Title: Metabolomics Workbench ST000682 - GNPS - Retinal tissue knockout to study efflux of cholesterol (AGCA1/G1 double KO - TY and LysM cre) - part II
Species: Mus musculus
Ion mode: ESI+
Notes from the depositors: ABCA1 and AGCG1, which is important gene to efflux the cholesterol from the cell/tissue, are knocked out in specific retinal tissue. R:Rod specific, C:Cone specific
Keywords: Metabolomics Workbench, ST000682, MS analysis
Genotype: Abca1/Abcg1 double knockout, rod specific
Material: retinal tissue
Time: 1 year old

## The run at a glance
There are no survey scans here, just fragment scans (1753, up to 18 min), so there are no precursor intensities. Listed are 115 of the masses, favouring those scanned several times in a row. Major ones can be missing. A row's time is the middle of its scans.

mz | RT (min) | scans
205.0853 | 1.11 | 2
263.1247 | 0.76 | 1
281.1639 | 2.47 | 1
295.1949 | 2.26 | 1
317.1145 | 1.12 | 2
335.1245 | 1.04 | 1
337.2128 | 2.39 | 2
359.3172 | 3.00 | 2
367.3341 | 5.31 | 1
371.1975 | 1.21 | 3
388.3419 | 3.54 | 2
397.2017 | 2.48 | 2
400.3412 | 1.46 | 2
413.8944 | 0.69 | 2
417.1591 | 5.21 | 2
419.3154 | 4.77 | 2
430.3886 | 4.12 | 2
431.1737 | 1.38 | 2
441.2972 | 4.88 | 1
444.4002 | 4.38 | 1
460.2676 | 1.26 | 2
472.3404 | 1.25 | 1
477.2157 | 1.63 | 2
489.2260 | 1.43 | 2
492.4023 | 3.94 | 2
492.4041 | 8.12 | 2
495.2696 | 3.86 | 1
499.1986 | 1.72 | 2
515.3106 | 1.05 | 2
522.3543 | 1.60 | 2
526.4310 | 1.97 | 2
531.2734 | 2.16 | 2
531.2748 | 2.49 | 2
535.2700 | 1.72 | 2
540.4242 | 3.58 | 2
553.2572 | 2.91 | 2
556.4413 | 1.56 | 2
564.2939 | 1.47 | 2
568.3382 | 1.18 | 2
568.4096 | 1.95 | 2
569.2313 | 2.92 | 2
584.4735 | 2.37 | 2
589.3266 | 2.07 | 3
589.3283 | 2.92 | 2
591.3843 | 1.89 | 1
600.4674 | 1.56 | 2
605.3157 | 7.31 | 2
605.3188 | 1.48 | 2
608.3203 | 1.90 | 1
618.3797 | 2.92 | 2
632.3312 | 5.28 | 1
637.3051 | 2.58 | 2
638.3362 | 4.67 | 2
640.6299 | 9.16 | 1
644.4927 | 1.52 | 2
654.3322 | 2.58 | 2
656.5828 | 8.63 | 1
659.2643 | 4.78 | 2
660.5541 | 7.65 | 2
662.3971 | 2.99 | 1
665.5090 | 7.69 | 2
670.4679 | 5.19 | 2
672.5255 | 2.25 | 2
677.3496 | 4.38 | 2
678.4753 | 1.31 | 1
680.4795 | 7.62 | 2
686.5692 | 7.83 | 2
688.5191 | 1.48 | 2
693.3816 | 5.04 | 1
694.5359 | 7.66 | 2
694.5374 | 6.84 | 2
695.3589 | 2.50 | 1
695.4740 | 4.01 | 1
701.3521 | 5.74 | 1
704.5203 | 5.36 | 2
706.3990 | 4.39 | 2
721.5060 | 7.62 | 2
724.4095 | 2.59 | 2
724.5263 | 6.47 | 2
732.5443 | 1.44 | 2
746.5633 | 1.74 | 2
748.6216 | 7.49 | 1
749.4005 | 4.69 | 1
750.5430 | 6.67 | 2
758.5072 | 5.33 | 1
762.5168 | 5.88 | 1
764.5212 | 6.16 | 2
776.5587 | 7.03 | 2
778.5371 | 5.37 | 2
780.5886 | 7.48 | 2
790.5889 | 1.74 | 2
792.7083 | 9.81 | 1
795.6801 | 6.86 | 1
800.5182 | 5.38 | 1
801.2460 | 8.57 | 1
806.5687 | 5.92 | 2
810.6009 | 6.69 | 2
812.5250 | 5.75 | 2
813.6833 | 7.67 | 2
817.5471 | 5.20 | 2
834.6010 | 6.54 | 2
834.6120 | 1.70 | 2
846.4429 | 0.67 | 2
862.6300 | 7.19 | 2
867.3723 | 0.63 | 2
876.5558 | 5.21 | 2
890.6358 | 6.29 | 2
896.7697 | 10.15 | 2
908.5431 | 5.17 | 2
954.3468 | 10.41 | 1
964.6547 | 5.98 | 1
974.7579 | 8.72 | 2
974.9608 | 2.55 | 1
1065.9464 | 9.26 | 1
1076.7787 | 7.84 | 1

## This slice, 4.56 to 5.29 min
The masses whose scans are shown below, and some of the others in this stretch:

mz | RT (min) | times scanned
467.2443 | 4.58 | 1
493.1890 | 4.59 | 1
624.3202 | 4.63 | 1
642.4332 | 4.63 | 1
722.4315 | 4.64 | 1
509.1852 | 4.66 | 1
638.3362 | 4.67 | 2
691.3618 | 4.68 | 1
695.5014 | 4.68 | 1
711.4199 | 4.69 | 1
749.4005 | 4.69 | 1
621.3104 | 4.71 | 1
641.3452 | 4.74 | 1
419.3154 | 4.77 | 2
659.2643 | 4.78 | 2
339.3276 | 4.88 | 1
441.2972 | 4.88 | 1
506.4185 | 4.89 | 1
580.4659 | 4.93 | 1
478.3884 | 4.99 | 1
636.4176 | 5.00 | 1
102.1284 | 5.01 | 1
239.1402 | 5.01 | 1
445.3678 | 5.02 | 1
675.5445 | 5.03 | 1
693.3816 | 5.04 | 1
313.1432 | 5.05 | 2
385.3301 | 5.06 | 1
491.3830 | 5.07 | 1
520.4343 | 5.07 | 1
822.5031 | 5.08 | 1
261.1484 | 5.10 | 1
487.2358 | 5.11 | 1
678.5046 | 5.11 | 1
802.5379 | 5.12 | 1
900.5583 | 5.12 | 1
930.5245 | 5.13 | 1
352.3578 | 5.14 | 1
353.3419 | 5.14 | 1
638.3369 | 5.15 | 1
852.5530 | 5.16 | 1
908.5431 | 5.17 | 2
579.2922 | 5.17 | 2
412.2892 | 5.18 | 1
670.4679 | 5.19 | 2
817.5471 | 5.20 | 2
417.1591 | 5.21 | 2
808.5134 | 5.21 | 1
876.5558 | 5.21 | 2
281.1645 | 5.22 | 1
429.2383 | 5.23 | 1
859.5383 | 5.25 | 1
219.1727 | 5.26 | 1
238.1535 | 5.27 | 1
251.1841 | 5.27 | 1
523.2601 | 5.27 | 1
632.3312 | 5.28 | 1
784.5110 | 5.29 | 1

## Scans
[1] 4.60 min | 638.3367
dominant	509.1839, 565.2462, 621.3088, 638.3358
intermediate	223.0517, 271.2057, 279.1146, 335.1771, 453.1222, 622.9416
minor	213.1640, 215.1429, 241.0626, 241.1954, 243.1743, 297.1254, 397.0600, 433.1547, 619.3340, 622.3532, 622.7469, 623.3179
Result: Best ion formula, uncertain: C33H54NO7P2+.
Ranked candidates for C33H50O7P2 [M+NH4]+:
- CC(C)(C)c1ccc(OP2OCC3(CO2)COP(=O)(Oc2ccc(C(C)(C)C)cc2C(C)(C)C)OC3)c(C(C)(C)C)c1: 39%
- none of these: 61%
Peak assignments:
- 638.3358 C33H54NO7P2+ (precursor)
- 621.3088 C33H51O7P2+ loss of NH3
- 565.2462 C29H43O7P2+ loss of C4H11N
- 509.1839 C25H35O7P2+ loss of C8H19N
- 453.1222 C21H27O7P2+ loss of C12H27N
- 397.0600 C17H19O7P2+
- 335.1771 C19H28O3P+
- 279.1146 C15H20O3P+
- 271.2057 C19H27O+
- 223.0517 C11H12O3P+
- 215.1429 C15H19O+

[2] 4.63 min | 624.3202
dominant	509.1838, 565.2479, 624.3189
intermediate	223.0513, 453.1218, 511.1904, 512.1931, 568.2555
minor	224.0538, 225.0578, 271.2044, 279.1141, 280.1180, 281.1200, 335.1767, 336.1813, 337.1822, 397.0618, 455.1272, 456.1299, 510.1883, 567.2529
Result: Precursor loses C4H8 to 568.2555, C3H9N to 565.2479.

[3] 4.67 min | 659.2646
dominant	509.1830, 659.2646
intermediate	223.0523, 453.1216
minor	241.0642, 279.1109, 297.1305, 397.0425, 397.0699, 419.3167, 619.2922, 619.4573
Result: Ion C33H50KO7P2+, likely [M+K]+ of C33H50O7P2; structure open. This ion alone may not settle the call.
Peak assignments:
- 659.2646 C33H50KO7P2+ (precursor)
- 419.3167 C26H43O4+

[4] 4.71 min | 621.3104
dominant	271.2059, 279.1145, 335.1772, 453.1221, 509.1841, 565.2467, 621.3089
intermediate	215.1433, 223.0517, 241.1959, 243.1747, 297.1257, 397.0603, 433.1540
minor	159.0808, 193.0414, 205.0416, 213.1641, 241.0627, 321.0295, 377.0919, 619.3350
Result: Appears at about the same time as scan 3, and together they fit one molecule, C33H50O7P2, as [M+K]+ there and [M+H]+ here. That would make the ion C33H51O7P2+.
Peak assignments:
- 621.3089 C33H51O7P2+ (precursor)
- 565.2467 C29H43O7P2+ loss of C4H8
- 509.1841 C25H35O7P2+ loss of C8H16
- 453.1221 C21H27O7P2+ loss of C12H24
- 433.1540 C19H31O7P2+ loss of C14H20
- 397.0603 C17H19O7P2+
- 377.0919 C15H23O7P2+
- 335.1772 C19H28O3P+
- 279.1145 C15H20O3P+
- 271.2059 C19H27O+
- 243.1747 C17H23O+
- 241.1959 C18H25+
- 241.0627 C11H14O4P+
- 223.0517 C11H12O3P+
- 215.1433 C15H19O+
- 213.1641 C16H21+
- 159.0808 C11H11O+

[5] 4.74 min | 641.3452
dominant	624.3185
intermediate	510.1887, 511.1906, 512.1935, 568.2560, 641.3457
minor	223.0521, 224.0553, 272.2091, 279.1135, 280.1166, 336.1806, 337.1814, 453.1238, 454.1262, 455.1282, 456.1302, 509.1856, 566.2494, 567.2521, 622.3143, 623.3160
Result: Precursor loses NH3 to 624.3185. Candidate ion formulas, none certain: C35H49N2O9+, score 0.21; C39H46N4NaO3+, score 0.11.

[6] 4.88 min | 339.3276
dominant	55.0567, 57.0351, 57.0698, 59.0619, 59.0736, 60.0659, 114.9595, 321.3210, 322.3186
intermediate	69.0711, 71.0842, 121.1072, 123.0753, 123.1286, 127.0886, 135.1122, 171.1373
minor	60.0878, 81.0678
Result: Best ion formula, uncertain: C22H43O2+. This scan alone may not settle the call. Some main peaks are unassigned, so the spectrum may be mixed.

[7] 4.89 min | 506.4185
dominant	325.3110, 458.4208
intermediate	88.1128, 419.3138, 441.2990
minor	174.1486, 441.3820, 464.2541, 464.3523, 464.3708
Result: Candidate ion formulas, none certain: C31H56NO4+, score 0.57. If C31H56NO4+: fragments: 419.3138 C26H43O4+, 325.3110 C21H41O2+, 88.1128 C5H14N+.

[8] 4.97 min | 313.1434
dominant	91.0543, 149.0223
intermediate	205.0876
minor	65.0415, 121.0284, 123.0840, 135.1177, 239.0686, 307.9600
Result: Likely Benzyl butyl phthalate, CCCCOC(=O)c1ccccc1C(=O)OCc1ccccc1 or a close isomer (C19H20O4, [M+H]+). This scan alone may not settle the call.
Ranked candidates for C19H20O4 [M+H]+:
- Benzyl butyl phthalate, CCCCOC(=O)c1ccccc1C(=O)OCc1ccccc1: 35%
- 1-O-butyl 2-O-(3-methylphenyl) benzene-1,2-dicarboxylate, CCCCOC(=O)c1ccccc1C(=O)Oc1cccc(C)c1: 6%
- 1-O-butyl 2-O-(2-methylphenyl) benzene-1,2-dicarboxylate, CCCCOC(=O)c1ccccc1C(=O)Oc1ccccc1C: 3%
- none of these: 56%
Peak assignments:
- 149.0223 C8H5O3+ loss of C11H16O
- 91.0543 C7H7+

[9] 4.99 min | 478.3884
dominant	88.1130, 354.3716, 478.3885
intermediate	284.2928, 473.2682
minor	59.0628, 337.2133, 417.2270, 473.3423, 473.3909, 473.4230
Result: Candidate ion formulas, none certain: C29H52NO4+, score 0.71. The first would be C29H51NO4 as [M+H]+. If C29H52NO4+: assigned product ions: 354.3716 C23H48NO+, 88.1130 C5H14N+.

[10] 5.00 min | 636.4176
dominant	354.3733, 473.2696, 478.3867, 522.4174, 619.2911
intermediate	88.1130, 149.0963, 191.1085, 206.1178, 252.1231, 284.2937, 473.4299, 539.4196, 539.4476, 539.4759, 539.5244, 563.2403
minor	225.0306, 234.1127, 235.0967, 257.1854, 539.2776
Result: Fragments with one fitting formula: 149.0963 C10H13O+, 88.1130 C5H14N+.

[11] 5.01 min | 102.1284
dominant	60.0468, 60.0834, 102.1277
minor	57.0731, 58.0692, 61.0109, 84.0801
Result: Best ion formula, uncertain: C6H16N+. Some main peaks are unassigned, so the spectrum may be mixed.

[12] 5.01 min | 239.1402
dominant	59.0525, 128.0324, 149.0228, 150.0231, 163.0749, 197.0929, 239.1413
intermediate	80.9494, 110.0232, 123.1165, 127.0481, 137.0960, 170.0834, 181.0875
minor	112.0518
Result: Precursor loses C3H6 to 197.0929. Fragments with one fitting formula: 123.1165 C9H15+, 110.0232 C5H4NO2+.

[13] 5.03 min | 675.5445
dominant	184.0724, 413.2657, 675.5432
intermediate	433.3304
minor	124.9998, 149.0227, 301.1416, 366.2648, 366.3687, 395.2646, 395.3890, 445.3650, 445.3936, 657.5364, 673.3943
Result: Level 3: SM 32:1;O2 | C37H75N2O6P | [M+H]+. Sum composition; the individual chains are not resolved.
Peak assignments:
- 675.5432 C37H76N2O6P+ (precursor)
- 184.0724 C5H15NO4P+

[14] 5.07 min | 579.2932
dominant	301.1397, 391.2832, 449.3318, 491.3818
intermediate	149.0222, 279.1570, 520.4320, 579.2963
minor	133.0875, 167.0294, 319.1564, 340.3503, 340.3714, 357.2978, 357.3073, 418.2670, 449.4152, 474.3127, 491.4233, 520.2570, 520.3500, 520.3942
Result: Composition C32H44NaO8+; not identified further. This scan alone may not settle the call.
Peak assignments:
- 579.2963 C32H44NaO8+ (precursor)
- 301.1397 C16H22NaO4+
- 279.1570 C14H24NaO4+

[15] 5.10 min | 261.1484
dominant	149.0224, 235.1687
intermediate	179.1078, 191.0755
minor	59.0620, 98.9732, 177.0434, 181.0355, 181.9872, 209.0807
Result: Composition C16H21O3+; not identified further.
Ranked candidates for C16H22O4 [M+H-H2O]+:
- Dibutyl phthalate, CCCCOC(=O)c1ccccc1C(=O)OCCCC: 26%
- none of these: 74%
Peak assignments:
- 149.0224 C8H5O3+ loss of C8H16

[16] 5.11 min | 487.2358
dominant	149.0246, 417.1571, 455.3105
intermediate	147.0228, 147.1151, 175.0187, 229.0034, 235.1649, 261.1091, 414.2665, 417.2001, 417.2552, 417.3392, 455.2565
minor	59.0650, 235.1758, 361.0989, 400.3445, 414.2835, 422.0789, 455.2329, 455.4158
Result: Best ion formula, uncertain: C24H41O6P2+. This scan alone may not settle the call. Some main peaks are unassigned, so the spectrum may be mixed.

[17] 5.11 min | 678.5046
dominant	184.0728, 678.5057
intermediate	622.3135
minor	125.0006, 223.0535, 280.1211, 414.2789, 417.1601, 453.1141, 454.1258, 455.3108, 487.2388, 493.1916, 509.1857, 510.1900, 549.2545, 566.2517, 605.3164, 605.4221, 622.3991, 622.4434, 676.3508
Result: Level 3: PC 28:0 | C36H72NO8P | [M+H]+.
Peak assignments:
- 678.5057 C36H73NO8P+ (precursor)
- 622.4434 C32H65NO8P+ loss of C4H8
- 455.3108 C22H48O7P+
- 184.0728 C5H15NO4P+

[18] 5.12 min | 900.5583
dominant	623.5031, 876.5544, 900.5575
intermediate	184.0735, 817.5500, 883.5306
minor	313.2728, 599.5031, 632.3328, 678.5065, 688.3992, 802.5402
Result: Best ion formula, uncertain: C47H83NO13P+.
Peak assignments:
- 900.5575 C47H83NO13P+ (precursor)
- 883.5306 C47H80O13P+ loss of NH3
- 184.0735 C5H15NO4P+

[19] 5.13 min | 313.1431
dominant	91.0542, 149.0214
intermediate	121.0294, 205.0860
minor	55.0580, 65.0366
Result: Best ion formula, uncertain: C19H21O4+. This scan alone may not settle the call. Some main peaks are unassigned, so the spectrum may be mixed.

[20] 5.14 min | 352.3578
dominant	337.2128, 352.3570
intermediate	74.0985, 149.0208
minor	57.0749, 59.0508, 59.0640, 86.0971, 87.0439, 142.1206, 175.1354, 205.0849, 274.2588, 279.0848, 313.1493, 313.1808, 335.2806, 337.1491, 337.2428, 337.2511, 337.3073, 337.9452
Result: Best ion formula, uncertain: C23H46NO+. This scan alone may not settle the call.

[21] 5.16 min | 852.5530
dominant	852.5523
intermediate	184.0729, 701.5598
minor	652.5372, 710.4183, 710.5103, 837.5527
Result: phosphatidylcholine; PC 42:11; C50H78NO8P; [M+H]+.
Peak assignments:
- 852.5523 C50H79NO8P+ (precursor)
- 710.4183 C41H61NO7P+ loss of C9H18O
- 184.0729 C5H15NO4P+

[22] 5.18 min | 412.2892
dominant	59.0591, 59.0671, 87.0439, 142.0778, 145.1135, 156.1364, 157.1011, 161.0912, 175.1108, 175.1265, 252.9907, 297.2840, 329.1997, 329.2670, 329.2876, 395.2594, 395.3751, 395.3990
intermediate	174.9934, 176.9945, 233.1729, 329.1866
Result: Fragments with one fitting formula: 161.0912 C6H13N2O3+, 157.1011 C12H13+, 87.0439 C4H7O2+.

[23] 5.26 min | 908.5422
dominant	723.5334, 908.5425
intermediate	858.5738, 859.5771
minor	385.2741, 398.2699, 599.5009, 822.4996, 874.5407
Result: PS 46:12, C52H78NO10P, [M+H]+; phosphatidylserine by its class-specific fragments.
Peak assignments:
- 908.5425 C52H79NO10P+ (precursor)
- 599.5009 C39H67O4+

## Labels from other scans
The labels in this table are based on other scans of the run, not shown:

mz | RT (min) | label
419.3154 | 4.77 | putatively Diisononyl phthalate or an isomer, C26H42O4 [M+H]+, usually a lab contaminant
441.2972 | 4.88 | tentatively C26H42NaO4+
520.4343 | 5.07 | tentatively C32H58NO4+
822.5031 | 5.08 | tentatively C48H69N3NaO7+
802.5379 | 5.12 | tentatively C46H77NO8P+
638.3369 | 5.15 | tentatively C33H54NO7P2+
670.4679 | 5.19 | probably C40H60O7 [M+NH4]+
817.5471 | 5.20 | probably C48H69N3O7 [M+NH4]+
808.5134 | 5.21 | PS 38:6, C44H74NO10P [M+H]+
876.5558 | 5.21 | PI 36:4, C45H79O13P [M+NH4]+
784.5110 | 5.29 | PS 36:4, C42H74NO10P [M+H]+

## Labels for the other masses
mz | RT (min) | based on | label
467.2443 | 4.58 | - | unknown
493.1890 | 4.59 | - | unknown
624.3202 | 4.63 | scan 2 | unknown
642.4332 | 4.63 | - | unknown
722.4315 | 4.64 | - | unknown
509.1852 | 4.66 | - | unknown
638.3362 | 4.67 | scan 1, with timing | probably [M+NH4]+ of the molecule that gives 621.3104 (C33H50O7P2)
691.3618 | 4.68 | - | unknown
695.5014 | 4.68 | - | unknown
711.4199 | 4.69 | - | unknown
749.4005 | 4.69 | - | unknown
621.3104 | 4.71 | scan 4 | probably C33H50O7P2 [M+H]+
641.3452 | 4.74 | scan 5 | unknown
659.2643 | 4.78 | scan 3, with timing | probably [M+K]+ of the molecule that gives 621.3104 (C33H50O7P2)
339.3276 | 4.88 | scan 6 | tentatively C22H43O2+ (the spectrum may be mixed)
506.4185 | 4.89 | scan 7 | unknown
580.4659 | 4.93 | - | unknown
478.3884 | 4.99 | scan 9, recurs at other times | unknown (perhaps background, or a peak's tail)
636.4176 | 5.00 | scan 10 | unknown
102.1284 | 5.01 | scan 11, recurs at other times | tentatively C6H16N+ (the spectrum may be mixed) (perhaps background, or a peak's tail)
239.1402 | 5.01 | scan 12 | unknown
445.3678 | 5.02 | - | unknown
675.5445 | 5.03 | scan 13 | SM 32:1;O2, C37H75N2O6P [M+H]+
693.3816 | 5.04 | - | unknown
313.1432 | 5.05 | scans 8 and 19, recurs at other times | likely Benzyl butyl phthalate or an isomer, C19H20O4 [M+H]+, usually a lab contaminant (perhaps background, or a peak's tail)
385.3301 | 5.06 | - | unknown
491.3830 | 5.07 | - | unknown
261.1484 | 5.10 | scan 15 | C16H21O3+
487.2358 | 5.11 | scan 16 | tentatively C24H41O6P2+ (the spectrum may be mixed)
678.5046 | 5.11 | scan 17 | PC 28:0, C36H72NO8P [M+H]+
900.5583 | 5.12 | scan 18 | tentatively C47H83NO13P+
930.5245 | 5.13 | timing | probably [M+Na]+ of the molecule that gives 908.5431 (PS 46:12)
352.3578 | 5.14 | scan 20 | tentatively C23H46NO+
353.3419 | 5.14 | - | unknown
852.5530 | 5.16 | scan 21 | PC 42:11, C50H78NO8P [M+H]+
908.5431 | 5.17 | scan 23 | PS 46:12, C52H78NO10P [M+H]+
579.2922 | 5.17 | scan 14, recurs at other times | probably C32H44NaO8+ (perhaps background, or a peak's tail)
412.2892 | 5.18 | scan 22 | unknown
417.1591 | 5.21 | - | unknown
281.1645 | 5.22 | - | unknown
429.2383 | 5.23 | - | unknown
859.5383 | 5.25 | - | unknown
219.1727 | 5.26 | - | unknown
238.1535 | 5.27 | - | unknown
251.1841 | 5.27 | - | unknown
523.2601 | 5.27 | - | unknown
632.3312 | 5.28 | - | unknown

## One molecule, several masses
- At 4.71 min, 3 masses probably come from one molecule, C33H50O7P2: 621.3104 [M+H]+, 638.3362 [M+NH4]+ and 659.2643 [M+K]+.
- At 5.17 min, 2 masses probably come from one molecule, PS 46:12 (C52H78NO10P): 908.5431 [M+H]+ and 930.5245 [M+Na]+.